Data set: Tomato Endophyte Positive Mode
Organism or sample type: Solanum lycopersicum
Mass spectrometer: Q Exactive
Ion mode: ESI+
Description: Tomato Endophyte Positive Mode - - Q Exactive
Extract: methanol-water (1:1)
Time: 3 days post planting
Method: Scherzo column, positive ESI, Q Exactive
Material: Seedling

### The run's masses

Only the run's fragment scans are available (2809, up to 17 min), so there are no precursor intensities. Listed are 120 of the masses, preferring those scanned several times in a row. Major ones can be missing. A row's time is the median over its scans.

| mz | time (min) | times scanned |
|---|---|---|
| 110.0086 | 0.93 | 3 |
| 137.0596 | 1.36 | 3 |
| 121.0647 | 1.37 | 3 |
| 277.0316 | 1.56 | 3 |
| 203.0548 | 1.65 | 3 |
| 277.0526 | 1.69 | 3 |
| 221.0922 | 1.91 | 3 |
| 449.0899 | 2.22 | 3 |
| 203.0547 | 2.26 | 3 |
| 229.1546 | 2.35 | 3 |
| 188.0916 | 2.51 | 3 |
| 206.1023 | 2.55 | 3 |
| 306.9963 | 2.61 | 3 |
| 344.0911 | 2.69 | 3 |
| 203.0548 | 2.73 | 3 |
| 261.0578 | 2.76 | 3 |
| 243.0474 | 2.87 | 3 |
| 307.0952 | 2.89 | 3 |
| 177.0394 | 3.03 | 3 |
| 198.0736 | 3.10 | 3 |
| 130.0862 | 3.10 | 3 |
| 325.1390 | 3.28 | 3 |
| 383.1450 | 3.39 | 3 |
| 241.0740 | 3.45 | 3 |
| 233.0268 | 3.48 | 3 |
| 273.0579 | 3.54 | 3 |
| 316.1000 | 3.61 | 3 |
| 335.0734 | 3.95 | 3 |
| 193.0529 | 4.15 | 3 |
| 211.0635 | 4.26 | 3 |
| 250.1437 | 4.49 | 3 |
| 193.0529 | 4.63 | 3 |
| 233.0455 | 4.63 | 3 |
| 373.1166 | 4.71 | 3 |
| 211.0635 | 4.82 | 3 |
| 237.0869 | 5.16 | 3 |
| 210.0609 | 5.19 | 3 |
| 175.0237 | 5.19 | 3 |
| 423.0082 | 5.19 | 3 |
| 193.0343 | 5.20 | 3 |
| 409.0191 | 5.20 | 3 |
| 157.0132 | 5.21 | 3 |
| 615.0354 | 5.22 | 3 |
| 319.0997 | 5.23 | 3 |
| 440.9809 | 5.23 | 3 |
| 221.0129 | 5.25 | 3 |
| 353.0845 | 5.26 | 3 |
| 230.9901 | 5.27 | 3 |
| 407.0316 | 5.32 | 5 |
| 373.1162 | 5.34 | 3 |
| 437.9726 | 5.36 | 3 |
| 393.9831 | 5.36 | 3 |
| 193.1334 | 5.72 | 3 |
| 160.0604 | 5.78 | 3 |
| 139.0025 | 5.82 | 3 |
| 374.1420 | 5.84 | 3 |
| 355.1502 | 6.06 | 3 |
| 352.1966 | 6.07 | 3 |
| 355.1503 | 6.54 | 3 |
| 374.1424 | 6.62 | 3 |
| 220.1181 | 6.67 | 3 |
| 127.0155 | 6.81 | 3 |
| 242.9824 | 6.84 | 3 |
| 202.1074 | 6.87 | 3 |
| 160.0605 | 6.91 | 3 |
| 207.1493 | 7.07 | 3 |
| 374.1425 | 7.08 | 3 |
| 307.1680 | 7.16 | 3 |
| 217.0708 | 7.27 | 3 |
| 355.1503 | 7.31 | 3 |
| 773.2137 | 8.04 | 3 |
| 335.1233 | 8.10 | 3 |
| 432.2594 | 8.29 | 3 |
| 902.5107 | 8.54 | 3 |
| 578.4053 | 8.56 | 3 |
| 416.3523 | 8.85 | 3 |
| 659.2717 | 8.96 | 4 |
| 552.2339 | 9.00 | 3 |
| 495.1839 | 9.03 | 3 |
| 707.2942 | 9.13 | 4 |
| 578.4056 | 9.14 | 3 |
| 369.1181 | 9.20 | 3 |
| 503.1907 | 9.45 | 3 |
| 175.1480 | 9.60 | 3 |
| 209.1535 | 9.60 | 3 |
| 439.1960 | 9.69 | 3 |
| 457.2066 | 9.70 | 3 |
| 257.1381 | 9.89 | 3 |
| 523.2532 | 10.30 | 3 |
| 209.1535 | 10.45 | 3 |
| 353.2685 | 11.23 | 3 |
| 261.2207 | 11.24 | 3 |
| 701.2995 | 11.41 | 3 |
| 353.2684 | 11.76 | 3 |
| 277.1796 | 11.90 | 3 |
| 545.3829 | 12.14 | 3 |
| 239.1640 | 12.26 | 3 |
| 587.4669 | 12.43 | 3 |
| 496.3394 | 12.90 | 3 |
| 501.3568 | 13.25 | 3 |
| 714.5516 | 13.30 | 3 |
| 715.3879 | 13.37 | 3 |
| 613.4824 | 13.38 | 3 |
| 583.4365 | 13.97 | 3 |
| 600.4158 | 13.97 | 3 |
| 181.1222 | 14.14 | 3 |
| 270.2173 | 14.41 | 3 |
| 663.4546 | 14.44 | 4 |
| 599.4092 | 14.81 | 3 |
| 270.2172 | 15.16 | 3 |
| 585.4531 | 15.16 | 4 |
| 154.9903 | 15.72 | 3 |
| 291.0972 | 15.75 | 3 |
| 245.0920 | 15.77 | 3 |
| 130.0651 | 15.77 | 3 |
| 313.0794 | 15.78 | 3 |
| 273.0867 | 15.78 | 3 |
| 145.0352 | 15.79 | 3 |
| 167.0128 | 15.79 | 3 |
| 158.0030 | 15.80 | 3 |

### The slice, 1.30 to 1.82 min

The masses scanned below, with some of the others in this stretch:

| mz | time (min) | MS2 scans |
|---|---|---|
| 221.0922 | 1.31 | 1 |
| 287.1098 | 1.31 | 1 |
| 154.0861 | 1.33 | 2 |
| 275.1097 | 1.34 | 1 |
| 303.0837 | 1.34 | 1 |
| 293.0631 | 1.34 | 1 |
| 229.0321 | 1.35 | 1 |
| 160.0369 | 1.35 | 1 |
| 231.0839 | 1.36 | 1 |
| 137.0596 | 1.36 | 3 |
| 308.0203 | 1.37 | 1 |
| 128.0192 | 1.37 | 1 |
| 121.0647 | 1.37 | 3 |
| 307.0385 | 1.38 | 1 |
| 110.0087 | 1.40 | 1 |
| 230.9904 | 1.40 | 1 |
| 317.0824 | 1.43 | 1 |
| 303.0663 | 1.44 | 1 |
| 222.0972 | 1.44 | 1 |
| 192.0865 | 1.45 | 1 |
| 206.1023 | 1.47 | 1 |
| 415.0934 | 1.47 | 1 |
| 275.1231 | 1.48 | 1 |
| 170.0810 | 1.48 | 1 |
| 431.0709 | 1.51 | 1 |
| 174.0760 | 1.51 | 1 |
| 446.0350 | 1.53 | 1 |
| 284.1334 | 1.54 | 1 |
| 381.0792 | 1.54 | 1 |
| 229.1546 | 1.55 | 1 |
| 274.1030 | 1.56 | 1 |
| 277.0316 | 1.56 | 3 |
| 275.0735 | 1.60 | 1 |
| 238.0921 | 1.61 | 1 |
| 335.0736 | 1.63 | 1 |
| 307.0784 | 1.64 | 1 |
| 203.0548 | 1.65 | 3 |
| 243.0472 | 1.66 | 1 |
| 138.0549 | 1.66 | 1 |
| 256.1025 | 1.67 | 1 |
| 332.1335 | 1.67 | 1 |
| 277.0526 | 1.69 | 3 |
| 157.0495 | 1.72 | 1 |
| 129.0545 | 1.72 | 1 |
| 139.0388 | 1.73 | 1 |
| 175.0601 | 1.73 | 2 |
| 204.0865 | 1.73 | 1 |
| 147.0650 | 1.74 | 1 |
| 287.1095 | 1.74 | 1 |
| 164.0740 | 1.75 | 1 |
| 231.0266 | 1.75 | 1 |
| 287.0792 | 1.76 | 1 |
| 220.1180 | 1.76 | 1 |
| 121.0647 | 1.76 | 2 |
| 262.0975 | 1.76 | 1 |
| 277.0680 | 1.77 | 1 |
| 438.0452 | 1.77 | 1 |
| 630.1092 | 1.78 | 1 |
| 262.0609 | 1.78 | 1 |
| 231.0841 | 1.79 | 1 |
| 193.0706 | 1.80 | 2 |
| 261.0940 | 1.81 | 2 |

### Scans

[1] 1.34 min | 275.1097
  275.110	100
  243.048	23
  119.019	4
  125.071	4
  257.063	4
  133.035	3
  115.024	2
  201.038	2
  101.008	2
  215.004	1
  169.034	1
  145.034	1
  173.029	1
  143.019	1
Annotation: Composition C10H20NaO7+; not identified further. This ion alone may not settle the call.

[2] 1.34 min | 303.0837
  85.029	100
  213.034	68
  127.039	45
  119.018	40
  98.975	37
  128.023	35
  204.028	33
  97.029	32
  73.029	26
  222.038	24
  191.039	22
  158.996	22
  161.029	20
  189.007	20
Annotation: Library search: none. Formula: undetermined. Low-mass fragments fit 127.039 C6H7O3+, 97.029 C5H5O2+, 85.029 C4H5O2+, 73.029 C3H5O2+.

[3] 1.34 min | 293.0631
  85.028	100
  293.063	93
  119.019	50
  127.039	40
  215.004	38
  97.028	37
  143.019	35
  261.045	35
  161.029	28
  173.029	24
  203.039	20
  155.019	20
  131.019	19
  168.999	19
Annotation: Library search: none. Formula: undetermined. Low-mass fragments fit 127.039 C6H7O3+, 97.028 C5H5O2+, 85.028 C4H5O2+.

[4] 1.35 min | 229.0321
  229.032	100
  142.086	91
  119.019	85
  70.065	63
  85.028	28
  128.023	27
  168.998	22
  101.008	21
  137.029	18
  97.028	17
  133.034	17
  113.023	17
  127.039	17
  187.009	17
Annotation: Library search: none. Formula: undetermined. Low-mass fragments fit 127.039 C6H7O3+, 113.023 C5H5O3+, 97.028 C5H5O2+, 85.028 C4H5O2+.

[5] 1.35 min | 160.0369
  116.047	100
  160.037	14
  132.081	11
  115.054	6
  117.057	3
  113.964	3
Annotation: Ion C7H7NNaO2+, likely [M+Na]+ of C7H7NO2; structure open.
Ranked candidates for C7H7NO2 [M+Na]+: 2-Pyridylacetic acid, O=C(O)Cc1ccccn1 (6%) | 6-methylpyridine-2-carboxylic acid, Cc1cccc(C(=O)O)n1 (5%) | none of these (89%)
Peak assignments: 160.037 = C7H7NNaO2+ (precursor) | 116.047 = C6H7NNa+ loss of CO2

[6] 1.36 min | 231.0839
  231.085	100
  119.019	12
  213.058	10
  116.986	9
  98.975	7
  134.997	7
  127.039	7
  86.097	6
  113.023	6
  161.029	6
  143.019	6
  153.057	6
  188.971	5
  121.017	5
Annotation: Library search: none. Formula: undetermined.

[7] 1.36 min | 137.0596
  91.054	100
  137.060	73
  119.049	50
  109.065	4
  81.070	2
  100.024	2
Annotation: Tentatively Phenylacetic acid, O=C(O)Cc1ccccc1 (C8H8O2, [M+H]+).
Ranked candidates for C8H8O2 [M+H]+: Phenylacetic acid, O=C(O)Cc1ccccc1 (69%) | 2'-Hydroxyacetophenone, CC(=O)c1ccccc1O (5%) | 3,4-Dihydroxystyrene, C=Cc1ccc(O)c(O)c1 (4%) | none of these (22%)
Peak assignments: 137.060 = C8H9O2+ (precursor) | 119.049 = C8H7O+ loss of H2O | 109.065 = C7H9O+ loss of CO | 91.054 = C7H7+ loss of CH2O2

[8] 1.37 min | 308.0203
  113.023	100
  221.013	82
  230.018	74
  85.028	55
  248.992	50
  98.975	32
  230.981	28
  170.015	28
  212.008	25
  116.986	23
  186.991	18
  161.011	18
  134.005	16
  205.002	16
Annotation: Reads as calcium adduct ion (CaC13H11NO4Na+).

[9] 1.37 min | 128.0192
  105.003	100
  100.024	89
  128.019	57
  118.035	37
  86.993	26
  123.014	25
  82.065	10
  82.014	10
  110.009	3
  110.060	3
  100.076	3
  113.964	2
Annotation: Reads as magnesium adduct ion (MgC3H6NO3+).

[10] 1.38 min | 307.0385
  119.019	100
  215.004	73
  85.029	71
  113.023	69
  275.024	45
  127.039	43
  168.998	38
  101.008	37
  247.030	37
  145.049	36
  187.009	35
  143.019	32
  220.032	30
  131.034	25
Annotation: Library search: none. Formula: undetermined. Low-mass fragments fit 127.039 C6H7O3+, 113.023 C5H5O3+, 85.029 C4H5O2+.

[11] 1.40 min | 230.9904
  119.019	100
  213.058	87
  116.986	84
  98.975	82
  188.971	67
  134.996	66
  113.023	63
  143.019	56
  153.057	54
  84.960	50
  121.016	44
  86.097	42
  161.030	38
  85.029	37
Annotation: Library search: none. Formula: undetermined.

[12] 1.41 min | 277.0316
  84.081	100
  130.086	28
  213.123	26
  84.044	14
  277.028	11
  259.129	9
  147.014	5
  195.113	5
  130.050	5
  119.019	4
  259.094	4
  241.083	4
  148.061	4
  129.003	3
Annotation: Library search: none. Formula: undetermined. Low-mass fragments fit 84.044 C4H6NO+.

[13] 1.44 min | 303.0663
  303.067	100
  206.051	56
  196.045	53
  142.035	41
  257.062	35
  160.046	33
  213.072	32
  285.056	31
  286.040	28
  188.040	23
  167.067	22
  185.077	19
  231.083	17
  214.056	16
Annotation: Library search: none. Formula: undetermined. Mass differences fit NH3 to 286.040, H2O to 285.056, CH2O2 to 257.062.

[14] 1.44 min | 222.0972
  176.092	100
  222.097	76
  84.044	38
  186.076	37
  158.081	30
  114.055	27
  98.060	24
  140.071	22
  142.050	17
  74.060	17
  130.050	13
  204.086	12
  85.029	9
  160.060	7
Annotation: Ion C8H16NO6+, likely [M+H]+ of C8H15NO6; structure open. Class: Carboxylic acids and derivatives.
Ranked candidates for C8H15NO6 [M+H]+: 2-(2,3-dihydroxypropylamino)pentanedioic acid, O=C(O)CCC(NCC(O)CO)C(=O)O (13%) | CC(NC(CCC(=O)O)C(=O)O)C(O)O (in silico) (7%) | none of these (80%)
Peak assignments: 222.097 = C8H16NO6+ (precursor) | 204.086 = C8H14NO5+ loss of H2O | 186.076 = C8H12NO4+ loss of 2 H2O | 176.092 = C7H14NO4+ loss of CH2O2 | 160.060 = C6H10NO4+ loss of C2H6O2 | 158.081 = C7H12NO3+ loss of CH2O2 + H2O | 142.050 = C6H8NO3+ | 140.071 = C7H10NO2+ | 130.050 = C5H8NO3+ loss of C3H8O3 | 114.055 = C5H8NO2+ | 98.060 = C5H8NO+ | 85.029 = C4H5O2+ | 84.044 = C4H6NO+ | 74.060 = C3H8NO+

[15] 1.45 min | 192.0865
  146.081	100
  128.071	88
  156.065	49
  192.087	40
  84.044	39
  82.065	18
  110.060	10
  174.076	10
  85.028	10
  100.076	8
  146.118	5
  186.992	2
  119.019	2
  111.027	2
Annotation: Tentatively 2-(2-hydroxyethylamino)pentanedioic acid, O=C(O)CCC(NCCO)C(=O)O (C7H13NO5, [M+H]+). Class: Carboxylic acids and derivatives.
Ranked candidates for C7H13NO5 [M+H]+: 2-(2-hydroxyethylamino)pentanedioic acid, O=C(O)CCC(NCCO)C(=O)O (68%) | CC(C(O)O)N1CC(O)C1C(=O)O (in silico) (3%) | none of these (29%)
Peak assignments: 192.087 = C7H14NO5+ (precursor) | 174.076 = C7H12NO4+ loss of H2O | 156.065 = C7H10NO3+ loss of 2 H2O | 146.081 = C6H12NO3+ loss of CH2O2 | 128.071 = C6H10NO2+ loss of CH2O2 + H2O | 110.060 = C6H8NO+ | 100.076 = C5H10NO+ loss of C2H4O4 | 85.028 = C4H5O2+ | 84.044 = C4H6NO+ | 82.065 = C5H8N+

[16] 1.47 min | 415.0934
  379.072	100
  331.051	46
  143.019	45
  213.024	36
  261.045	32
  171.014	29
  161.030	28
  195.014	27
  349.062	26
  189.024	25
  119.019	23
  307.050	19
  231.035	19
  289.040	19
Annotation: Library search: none. Formula candidates: C18H20N2NaO6S+, score 0.11. Mass differences fit 2 H2O to 379.072.

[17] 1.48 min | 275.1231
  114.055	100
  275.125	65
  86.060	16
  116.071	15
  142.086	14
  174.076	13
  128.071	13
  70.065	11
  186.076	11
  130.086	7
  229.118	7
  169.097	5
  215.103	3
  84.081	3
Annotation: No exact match. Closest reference: Deoxymugineic acid (DMA), O=C(O)C(O)CCNC(CCN1CCC1C(=O)O)C(=O)O ([M+H]+ 305.1343), shifted by -30.0106 (-CH2O). (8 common, 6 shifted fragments) Likely C11H18N2O6, observed as [M+H]+. The formula is firmer than the structure.
Peak assignments: 275.125 = C11H19N2O6+ (precursor) | 229.118 = C10H17N2O4+ loss of CH2O2 | 215.103 = C9H15N2O4+ loss of C2H4O2 | 186.076 = C8H12NO4+ loss of C3H7NO2 | 174.076 = C7H12NO4+ | 169.097 = C8H13N2O2+ | 142.086 = C7H12NO2+ | 130.086 = C6H12NO2+ | 128.071 = C6H10NO2+ | 116.071 = C5H10NO2+ | 114.055 = C5H8NO2+ | 86.060 = C4H8NO+ | 84.081 = C5H10N+ | 70.065 = C4H8N+

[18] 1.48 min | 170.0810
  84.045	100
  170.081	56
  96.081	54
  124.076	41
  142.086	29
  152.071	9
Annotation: Composition C8H12NO3+; not identified further.
Peak assignments: 170.081 = C8H12NO3+ (precursor) | 152.071 = C8H10NO2+ loss of H2O | 142.086 = C7H12NO2+ loss of CO | 124.076 = C7H10NO+ loss of CH2O2 | 96.081 = C6H10N+ loss of C2H2O3 | 84.045 = C4H6NO+ loss of C4H6O2

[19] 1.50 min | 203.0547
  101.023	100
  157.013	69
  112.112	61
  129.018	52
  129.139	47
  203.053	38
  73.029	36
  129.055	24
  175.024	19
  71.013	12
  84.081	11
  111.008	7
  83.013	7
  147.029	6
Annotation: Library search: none. Formula: undetermined. Mass differences fit C2H4 to 175.024, C2H6O to 157.013, C2H2O3 to 129.055, C5H8O4 to 71.013. Low-mass fragments fit 157.013 C6H5O5+, 129.055 C6H9O3+, 111.008 C5H3O3+, 101.023 C4H5O3+, 83.013 C4H3O2+, 73.029 C3H5O2+, 71.013 C3H3O2+.

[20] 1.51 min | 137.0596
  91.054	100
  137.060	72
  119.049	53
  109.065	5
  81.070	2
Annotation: Tentatively Phenylacetic acid, O=C(O)Cc1ccccc1 (C8H8O2, [M+H]+).
Ranked candidates for C8H8O2 [M+H]+: Phenylacetic acid, O=C(O)Cc1ccccc1 (69%) | 2'-Hydroxyacetophenone, CC(=O)c1ccccc1O (5%) | 3,4-Dihydroxystyrene, C=Cc1ccc(O)c(O)c1 (4%) | none of these (22%)
Peak assignments: 137.060 = C8H9O2+ (precursor) | 119.049 = C8H7O+ loss of H2O | 109.065 = C7H9O+ loss of CO | 91.054 = C7H7+ loss of CH2O2

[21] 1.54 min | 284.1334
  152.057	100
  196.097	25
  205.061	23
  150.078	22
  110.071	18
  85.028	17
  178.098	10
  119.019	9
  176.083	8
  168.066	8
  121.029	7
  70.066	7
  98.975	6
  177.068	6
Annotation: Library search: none. Formula: undetermined. Low-mass fragments fit 168.066 C8H10NO3+, 110.071 C5H8N3+, 85.028 C4H5O2+, 70.066 C4H8N+. Possible markers: 110.071 (histidine immonium).

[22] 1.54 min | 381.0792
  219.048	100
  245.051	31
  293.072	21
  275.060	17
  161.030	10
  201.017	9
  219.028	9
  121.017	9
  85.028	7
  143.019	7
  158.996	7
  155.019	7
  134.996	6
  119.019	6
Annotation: Best ion formula, uncertain: C15H18NaO10+.
Peak assignments: 245.051 = C6H13O10+ | 219.048 = C6H12NaO7+ | 201.017 = C9H6NaO4+ | 85.028 = C4H5O2+

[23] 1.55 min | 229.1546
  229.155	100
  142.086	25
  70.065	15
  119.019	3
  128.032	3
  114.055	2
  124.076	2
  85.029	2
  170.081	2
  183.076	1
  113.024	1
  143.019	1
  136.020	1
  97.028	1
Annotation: Composition C11H21N2O3+; not identified further.
Ranked candidates: Tmap, CC(C(=O)N1CCCC1C(=O)[O-])[N+](C)(C)C as [M]+ (27%) | C[N+](C)(C)CCC(=O)N1CCCC1C(=O)O as [M]+ (in silico) (5%) | none of these (68%)
Peak assignments: 229.155 = C11H21N2O3+ (precursor) | 170.081 = C8H12NO3+ loss of C3H9N | 142.086 = C7H12NO2+ loss of C4H9NO | 124.076 = C7H10NO+ | 114.055 = C5H8NO2+ | 113.024 = C5H5O3+ | 97.028 = C5H5O2+ | 85.029 = C4H5O2+ | 70.065 = C4H8N+

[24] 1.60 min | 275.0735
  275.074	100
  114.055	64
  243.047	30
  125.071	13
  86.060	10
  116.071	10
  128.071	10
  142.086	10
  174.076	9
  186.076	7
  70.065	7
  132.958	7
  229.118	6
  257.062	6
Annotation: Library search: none. Formula candidates: C7H11N6O6+, score 0.10. Mass differences fit CH4O to 243.047. Low-mass fragments fit 128.071 C6H10NO2+, 125.071 C6H9N2O+, 116.071 C5H10NO2+, 114.055 C5H8NO2+, 86.060 C4H8NO+, 70.065 C4H8N+.

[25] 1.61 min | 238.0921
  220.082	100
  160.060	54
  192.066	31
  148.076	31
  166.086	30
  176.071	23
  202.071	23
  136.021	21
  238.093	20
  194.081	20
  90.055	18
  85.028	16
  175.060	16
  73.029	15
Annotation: Best ion formula, uncertain: C8H16NO7+.
Ranked candidates for C8H15NO7 [M+H]+: N-acetyl-glucosaminic acid, CC(=O)NC(C(=O)O)C(O)C(O)C(O)CO (25%) | Fructosyl-glycine, O=C(O)CNCC(=O)C(O)C(O)C(O)CO (10%) | none of these (65%)
Peak assignments: 238.093 = C8H16NO7+ (precursor) | 220.082 = C8H14NO6+ loss of H2O | 202.071 = C8H12NO5+ loss of 2 H2O | 175.060 = C7H11O5+ loss of CH5NO2 | 160.060 = C6H10NO4+ loss of C2H6O3 | 90.055 = C3H8NO2+ | 85.028 = C4H5O2+ | 73.029 = C3H5O2+

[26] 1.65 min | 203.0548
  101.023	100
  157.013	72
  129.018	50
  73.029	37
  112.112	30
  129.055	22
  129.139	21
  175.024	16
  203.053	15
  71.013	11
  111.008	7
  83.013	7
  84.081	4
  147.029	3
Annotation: Best ion formula, uncertain: C8H11O6+. This ion alone may not settle the call.
Peak assignments: 203.053 = C8H11O6+ (precursor) | 175.024 = C6H7O6+ loss of C2H4 | 157.013 = C6H5O5+ loss of C2H6O | 129.055 = C6H9O3+ loss of C2H2O3 | 129.018 = C5H5O4+ loss of C3H6O2 | 111.008 = C5H3O3+ loss of C3H8O3 | 101.023 = C4H5O3+ | 83.013 = C4H3O2+ | 73.029 = C3H5O2+ | 71.013 = C3H3O2+

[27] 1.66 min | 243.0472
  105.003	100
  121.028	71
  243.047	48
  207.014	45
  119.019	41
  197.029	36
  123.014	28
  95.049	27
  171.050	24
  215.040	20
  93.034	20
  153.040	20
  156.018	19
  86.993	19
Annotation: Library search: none. Formula: undetermined. Low-mass fragments fit 93.034 C6H5O+.

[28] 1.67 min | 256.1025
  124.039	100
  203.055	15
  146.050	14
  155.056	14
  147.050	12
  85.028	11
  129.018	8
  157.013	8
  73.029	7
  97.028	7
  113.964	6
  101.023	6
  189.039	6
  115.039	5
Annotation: Composition C8H18NO8+; not identified further.
Peak assignments: 203.055 = C8H11O6+ loss of 2 H2O + NH3 | 189.039 = C7H9O6+ | 157.013 = C6H5O5+ | 155.056 = C4H11O6+ | 129.018 = C5H5O4+ | 115.039 = C5H7O3+ | 101.023 = C4H5O3+ | 97.028 = C5H5O2+ | 85.028 = C4H5O2+ | 73.029 = C3H5O2+

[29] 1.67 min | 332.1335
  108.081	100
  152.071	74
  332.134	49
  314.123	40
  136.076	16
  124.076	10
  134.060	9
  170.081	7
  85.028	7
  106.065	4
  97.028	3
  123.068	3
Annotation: Composition C14H22NO8+; not identified further. Class: Pyridines and derivatives.
Peak assignments: 332.134 = C14H22NO8+ (precursor) | 314.123 = C14H20NO7+ loss of H2O | 170.081 = C8H12NO3+ | 152.071 = C8H10NO2+ | 136.076 = C8H10NO+ | 134.060 = C8H8NO+ | 124.076 = C7H10NO+ | 108.081 = C7H10N+ | 85.028 = C4H5O2+

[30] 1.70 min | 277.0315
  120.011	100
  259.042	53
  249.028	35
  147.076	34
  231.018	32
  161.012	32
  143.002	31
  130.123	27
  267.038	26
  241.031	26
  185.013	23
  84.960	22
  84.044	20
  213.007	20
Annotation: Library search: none. Formula: undetermined. Low-mass fragments fit 84.044 C4H6NO+. Possible markers: 84.044 (glutamate or glutamine fragment).

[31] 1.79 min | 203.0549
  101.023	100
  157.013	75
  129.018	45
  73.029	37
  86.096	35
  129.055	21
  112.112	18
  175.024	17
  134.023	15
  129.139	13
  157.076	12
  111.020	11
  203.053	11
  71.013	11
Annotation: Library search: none. Formula: undetermined. Mass differences fit C2H4 to 175.024, C2H6O to 157.013, C2H2O3 to 129.055, C5H8O4 to 71.013. Low-mass fragments fit 157.013 C6H5O5+, 129.055 C6H9O3+, 101.023 C4H5O3+, 73.029 C3H5O2+, 71.013 C3H3O2+.

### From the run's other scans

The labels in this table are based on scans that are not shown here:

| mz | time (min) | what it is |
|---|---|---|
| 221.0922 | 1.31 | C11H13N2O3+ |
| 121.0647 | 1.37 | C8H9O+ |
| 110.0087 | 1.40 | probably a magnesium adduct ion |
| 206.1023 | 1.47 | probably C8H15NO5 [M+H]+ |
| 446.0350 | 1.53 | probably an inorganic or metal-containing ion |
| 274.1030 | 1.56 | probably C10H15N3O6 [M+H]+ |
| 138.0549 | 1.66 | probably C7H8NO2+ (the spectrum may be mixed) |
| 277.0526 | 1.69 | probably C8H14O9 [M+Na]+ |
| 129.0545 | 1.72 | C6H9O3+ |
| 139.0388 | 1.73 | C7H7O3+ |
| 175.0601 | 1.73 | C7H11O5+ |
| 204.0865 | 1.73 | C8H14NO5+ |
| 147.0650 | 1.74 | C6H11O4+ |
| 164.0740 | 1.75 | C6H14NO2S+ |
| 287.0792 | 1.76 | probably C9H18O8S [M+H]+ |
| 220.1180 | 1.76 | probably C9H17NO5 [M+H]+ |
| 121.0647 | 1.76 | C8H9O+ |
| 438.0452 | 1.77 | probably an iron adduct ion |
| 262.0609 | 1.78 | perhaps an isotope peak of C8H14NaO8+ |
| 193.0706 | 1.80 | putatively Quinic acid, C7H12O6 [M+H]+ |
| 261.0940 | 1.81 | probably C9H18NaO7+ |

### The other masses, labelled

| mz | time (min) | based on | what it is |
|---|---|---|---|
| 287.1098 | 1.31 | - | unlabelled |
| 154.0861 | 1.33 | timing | probably [M+NH4]+ of the molecule that gives 137.0596 (tentatively Phenylacetic acid) |
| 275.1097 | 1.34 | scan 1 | probably C10H20NaO7+ |
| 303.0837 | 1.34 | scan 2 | unlabelled |
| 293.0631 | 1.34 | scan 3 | unlabelled |
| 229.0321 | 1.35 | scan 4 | unlabelled |
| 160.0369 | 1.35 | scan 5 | probably C7H7NO2 [M+Na]+ |
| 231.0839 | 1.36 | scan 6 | unlabelled |
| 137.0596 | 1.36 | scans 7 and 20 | tentatively Phenylacetic acid, C8H8O2 [M+H]+ |
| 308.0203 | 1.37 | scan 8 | probably a calcium adduct ion |
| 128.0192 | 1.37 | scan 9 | probably a magnesium adduct ion |
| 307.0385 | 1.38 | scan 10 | unlabelled |
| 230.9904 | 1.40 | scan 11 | unlabelled |
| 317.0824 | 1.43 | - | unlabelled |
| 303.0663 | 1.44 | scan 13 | unlabelled |
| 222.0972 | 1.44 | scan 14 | probably C8H15NO6 [M+H]+ |
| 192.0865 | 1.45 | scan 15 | tentatively 2-(2-hydroxyethylamino)pentanedioic acid, C7H13NO5 [M+H]+ |
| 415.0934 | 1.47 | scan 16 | unlabelled |
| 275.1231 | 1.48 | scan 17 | probably C11H18N2O6 [M+H]+ |
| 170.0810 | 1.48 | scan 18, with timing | probably [M+H-2H2O]+ of the molecule that gives 206.1023 (C8H15NO5) |
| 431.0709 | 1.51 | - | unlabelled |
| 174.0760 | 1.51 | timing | probably [M+H-H2O]+ of the molecule that gives 192.0865 (tentatively 2-(2-hydroxyethylamino)pentanedioic acid) |
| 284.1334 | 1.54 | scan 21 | unlabelled |
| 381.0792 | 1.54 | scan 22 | tentatively C15H18NaO10+ |
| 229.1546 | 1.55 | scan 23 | C11H21N2O3+ |
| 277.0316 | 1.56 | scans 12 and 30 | unlabelled |
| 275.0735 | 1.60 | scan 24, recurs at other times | unlabelled (perhaps background, or a peak's tail) |
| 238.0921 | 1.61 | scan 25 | tentatively C8H16NO7+ |
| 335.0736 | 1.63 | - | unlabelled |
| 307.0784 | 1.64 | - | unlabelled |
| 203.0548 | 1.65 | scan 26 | tentatively C8H11O6+ |
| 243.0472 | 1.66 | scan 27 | unlabelled |
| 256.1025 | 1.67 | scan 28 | C8H18NO8+ |
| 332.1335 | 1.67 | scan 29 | C14H22NO8+ |
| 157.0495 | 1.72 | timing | probably [M+H-2H2O]+ of the molecule that gives 193.0706 (putatively Quinic acid) |
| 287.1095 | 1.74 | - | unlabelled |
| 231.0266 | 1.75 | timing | probably [M+K]+ of the molecule that gives 193.0706 (putatively Quinic acid) |
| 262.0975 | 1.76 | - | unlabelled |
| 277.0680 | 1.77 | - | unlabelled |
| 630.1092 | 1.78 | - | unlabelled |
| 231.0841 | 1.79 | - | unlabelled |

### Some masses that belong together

- At 1.36 min, 2 masses probably come from one molecule, tentatively Phenylacetic acid (C8H8O2): 137.0596 [M+H]+ and 154.0861 [M+NH4]+.
- At 1.45 min, 2 masses probably come from one molecule, tentatively 2-(2-hydroxyethylamino)pentanedioic acid (C7H13NO5): 192.0865 [M+H]+ and 174.0760 [M+H-H2O]+.
- At 1.47 min, 2 masses probably come from one molecule, C8H15NO5: 206.1023 [M+H]+ and 170.0810 [M+H-2H2O]+.
- At 1.80 min, 3 masses probably come from one molecule, putatively Quinic acid (C7H12O6): 193.0706 [M+H]+, 231.0266 [M+K]+ and 157.0495 [M+H-2H2O]+.